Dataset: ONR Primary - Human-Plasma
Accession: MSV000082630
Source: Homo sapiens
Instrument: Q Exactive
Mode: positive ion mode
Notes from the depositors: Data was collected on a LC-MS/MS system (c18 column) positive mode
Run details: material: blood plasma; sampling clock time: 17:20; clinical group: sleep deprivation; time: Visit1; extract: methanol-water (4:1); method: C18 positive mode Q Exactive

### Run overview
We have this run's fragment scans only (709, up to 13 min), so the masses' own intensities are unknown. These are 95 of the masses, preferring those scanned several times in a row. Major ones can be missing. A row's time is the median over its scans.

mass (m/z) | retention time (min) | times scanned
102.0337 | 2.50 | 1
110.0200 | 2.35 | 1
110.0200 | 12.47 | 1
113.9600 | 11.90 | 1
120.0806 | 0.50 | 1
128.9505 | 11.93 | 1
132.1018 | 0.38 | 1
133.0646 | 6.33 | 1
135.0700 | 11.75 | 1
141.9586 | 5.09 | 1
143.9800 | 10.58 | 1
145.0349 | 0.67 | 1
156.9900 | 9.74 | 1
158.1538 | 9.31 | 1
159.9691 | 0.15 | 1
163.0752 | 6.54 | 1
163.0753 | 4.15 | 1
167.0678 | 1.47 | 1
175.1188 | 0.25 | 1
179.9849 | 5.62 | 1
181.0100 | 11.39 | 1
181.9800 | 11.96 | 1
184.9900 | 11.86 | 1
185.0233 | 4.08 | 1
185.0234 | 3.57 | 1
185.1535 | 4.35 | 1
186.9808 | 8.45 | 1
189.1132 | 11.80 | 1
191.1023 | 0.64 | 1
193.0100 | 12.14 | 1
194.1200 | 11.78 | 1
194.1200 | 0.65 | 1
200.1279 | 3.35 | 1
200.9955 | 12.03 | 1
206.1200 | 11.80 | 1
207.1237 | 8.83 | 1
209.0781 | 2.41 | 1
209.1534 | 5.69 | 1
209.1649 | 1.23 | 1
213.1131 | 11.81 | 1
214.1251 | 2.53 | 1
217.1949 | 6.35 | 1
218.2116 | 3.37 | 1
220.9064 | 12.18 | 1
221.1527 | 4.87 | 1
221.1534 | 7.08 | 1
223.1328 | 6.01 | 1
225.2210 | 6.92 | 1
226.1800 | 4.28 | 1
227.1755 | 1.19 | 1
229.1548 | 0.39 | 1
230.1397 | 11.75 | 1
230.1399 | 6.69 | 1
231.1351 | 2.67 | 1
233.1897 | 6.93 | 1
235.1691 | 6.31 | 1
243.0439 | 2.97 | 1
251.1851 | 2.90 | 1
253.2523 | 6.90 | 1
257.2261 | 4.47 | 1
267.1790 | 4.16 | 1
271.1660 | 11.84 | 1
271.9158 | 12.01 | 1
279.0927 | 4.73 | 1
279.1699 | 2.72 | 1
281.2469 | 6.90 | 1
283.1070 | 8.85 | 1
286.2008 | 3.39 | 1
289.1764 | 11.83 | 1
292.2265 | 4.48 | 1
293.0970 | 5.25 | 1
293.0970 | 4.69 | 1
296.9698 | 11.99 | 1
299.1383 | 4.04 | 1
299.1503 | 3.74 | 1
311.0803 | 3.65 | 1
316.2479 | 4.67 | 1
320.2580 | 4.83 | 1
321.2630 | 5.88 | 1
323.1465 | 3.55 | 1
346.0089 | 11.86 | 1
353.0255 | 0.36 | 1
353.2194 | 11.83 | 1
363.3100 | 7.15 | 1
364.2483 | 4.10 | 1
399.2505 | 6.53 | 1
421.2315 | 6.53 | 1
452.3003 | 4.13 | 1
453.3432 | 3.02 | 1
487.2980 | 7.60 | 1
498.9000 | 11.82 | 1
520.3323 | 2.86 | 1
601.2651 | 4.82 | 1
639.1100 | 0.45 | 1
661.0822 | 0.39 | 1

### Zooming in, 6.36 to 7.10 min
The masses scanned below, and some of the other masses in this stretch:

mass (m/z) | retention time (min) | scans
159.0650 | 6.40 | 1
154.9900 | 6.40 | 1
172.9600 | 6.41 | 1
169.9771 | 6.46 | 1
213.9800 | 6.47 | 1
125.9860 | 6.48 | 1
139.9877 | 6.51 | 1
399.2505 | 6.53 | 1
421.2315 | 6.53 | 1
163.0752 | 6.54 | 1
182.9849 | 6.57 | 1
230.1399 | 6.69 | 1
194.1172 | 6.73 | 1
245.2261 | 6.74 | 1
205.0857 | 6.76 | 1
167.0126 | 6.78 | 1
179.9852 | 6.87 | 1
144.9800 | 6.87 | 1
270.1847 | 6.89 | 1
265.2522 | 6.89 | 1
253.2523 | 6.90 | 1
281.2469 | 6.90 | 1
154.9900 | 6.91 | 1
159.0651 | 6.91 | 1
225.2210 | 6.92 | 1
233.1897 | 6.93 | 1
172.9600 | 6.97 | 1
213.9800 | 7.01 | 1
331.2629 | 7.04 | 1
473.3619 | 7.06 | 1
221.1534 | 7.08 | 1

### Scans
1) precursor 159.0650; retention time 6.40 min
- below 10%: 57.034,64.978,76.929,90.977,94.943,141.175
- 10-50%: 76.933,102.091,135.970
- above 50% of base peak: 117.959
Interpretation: Reads as inorganic or metal-containing ion. (p = 0.80)

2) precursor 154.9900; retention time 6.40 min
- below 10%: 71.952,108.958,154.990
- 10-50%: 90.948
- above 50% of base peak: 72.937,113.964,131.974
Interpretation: Reads as inorganic or metal-containing ion. (p = 0.80)

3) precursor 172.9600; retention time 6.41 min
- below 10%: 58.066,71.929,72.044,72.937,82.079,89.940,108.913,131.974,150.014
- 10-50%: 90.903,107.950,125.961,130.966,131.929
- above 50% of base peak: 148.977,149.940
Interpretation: Reads as inorganic or metal-containing ion. (p = 0.80)

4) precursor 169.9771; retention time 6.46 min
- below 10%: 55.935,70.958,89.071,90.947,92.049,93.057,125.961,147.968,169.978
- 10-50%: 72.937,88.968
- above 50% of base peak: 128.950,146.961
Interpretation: Reads as inorganic or metal-containing ion. (p = 0.80)

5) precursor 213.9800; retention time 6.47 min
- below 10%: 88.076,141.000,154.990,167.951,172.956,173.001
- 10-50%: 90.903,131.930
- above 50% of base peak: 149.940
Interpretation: Reads as inorganic or metal-containing ion. (p = 0.80)

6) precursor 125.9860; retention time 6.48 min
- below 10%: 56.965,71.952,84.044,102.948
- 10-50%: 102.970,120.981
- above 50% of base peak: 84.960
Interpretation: Likely calcium adduct ion: CaC3H4NO2+. (p = 0.65)

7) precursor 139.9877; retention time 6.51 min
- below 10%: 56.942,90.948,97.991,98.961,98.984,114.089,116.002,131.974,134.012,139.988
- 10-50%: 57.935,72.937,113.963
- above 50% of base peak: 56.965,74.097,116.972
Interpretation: Reads as inorganic or metal-containing ion. (p = 0.80)

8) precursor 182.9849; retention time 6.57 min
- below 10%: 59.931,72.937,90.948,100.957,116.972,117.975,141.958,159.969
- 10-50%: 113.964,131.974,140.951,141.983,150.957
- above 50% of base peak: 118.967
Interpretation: Reads as inorganic or metal-containing ion. (p = 0.80)

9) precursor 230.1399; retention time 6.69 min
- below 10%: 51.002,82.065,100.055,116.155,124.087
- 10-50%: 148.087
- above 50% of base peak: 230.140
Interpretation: [M+H]+ of C12H15N5; best candidate, uncertain: Cc1cc(C)nc(Nc2nc(C)cc(C)n2)n1. (p = 0.59).
Peak assignments: 230.140 precursor; 148.087 C8H10N3+; 124.087 C6H10N3+; 82.065 C5H8N+
Structure candidates for C12H15N5 [M+H]+, most likely first: Cc1cc(C)nc(Nc2nc(C)cc(C)n2)n1: 0.59; not listed: 0.41

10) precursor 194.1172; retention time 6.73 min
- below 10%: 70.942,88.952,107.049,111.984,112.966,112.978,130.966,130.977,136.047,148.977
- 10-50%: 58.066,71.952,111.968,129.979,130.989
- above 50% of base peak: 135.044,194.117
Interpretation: Ion C11H16NO2+, likely [M]+ of C11H16NO2; structure open. (p = 0.81).
Peak assignments: 194.117 precursor; 135.044 C8H7O2+; 107.049 C7H7O+; 58.066 C3H8N+
Structure candidates for C11H16NO2 [M]+, most likely first: (4-carboxyphenyl)methyl-trimethylazanium, C[N+](C)(C)Cc1ccc(C(=O)O)cc1: 0.48; (3-carboxyphenyl)methyl-trimethylazanium, C[N+](C)(C)Cc1cccc(C(=O)O)c1: 0.03; not listed: 0.49

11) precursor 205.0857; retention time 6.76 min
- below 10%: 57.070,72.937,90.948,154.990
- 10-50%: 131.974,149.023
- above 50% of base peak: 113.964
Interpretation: The ion is C12H13O3+. This scan alone may not settle the call. Some main peaks are unassigned, so the spectrum may be mixed.

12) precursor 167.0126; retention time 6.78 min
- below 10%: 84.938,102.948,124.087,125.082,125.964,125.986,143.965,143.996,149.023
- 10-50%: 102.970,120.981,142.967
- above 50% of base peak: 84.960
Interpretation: Reads as inorganic or metal-containing ion. (p = 0.80)

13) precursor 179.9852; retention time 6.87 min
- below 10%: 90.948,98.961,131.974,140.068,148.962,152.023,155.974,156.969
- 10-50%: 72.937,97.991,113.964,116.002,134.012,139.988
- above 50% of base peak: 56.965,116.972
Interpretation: Reads as inorganic or metal-containing ion. (p = 0.80)

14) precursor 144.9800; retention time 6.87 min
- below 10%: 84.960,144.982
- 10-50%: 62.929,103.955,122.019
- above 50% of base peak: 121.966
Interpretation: Reads as inorganic or metal-containing ion. (p = 0.80)

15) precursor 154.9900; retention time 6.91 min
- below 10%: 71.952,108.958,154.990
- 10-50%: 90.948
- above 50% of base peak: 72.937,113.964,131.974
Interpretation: Reads as inorganic or metal-containing ion. (p = 0.80)

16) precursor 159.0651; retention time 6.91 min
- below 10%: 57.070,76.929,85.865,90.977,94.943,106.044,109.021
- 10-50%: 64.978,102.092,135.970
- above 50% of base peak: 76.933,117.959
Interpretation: Reads as inorganic or metal-containing ion. (p = 0.80)

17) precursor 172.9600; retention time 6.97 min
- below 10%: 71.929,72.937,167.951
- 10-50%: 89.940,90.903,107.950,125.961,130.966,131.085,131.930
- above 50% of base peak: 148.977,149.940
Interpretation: Reads as inorganic or metal-containing ion. (p = 0.80)

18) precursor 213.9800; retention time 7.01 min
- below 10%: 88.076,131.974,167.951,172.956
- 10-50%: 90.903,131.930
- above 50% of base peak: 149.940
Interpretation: Reads as inorganic or metal-containing ion. (p = 0.80)

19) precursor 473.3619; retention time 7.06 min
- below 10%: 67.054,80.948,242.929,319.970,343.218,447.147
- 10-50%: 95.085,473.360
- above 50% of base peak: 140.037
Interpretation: The ion is C30H49O4+. This scan alone may not settle the call. Some main peaks are unassigned, so the spectrum may be mixed.

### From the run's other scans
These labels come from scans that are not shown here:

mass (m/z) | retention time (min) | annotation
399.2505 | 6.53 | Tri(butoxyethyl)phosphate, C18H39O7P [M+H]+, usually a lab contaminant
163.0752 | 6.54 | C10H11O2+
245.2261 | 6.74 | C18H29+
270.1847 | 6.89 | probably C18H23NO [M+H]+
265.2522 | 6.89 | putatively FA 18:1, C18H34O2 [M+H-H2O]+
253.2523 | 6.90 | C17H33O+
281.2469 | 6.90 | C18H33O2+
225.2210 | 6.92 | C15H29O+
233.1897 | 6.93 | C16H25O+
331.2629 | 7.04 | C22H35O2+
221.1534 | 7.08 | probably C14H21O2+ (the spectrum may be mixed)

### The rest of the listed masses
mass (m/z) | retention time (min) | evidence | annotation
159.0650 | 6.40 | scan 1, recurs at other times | probably an inorganic or metal-containing ion (perhaps background, or a peak's tail)
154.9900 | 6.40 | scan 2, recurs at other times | probably an inorganic or metal-containing ion (perhaps background, or a peak's tail)
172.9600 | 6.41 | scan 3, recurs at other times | probably an inorganic or metal-containing ion (perhaps background, or a peak's tail)
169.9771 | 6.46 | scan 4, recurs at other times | probably an inorganic or metal-containing ion (perhaps background, or a peak's tail)
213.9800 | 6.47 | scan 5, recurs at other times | probably an inorganic or metal-containing ion (perhaps background, or a peak's tail)
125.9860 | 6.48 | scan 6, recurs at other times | probably a calcium adduct ion (perhaps background, or a peak's tail)
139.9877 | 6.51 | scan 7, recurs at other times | probably an inorganic or metal-containing ion (perhaps background, or a peak's tail)
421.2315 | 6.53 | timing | probably [M+Na]+ of the molecule that gives 399.2505 (Tri(butoxyethyl)phosphate), usually a lab contaminant
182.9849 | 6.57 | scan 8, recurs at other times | probably an inorganic or metal-containing ion (perhaps background, or a peak's tail)
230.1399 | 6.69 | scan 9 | tentatively Cc1cc(C)nc(Nc2nc(C)cc(C)n2)n1, C12H15N5 [M+H]+
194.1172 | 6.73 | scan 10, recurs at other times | probably C11H16NO2 [M]+ (perhaps background, or a peak's tail)
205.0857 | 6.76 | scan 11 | probably C12H13O3+ (the spectrum may be mixed)
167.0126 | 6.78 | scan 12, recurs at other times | probably an inorganic or metal-containing ion (perhaps background, or a peak's tail)
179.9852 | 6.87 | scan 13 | probably an inorganic or metal-containing ion
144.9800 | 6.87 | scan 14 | probably an inorganic or metal-containing ion
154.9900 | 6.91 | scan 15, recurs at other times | probably an inorganic or metal-containing ion (perhaps background, or a peak's tail)
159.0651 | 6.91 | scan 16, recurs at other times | probably an inorganic or metal-containing ion (perhaps background, or a peak's tail)
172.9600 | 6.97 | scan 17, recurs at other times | probably an inorganic or metal-containing ion (perhaps background, or a peak's tail)
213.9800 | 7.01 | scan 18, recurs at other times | probably an inorganic or metal-containing ion (perhaps background, or a peak's tail)
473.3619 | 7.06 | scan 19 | probably C30H49O4+ (the spectrum may be mixed)

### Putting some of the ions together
- At 6.53 min, 2 masses probably come from one molecule, Tri(butoxyethyl)phosphate (C18H39O7P), usually a lab contaminant: 399.2505 [M+H]+ and 421.2315 [M+Na]+.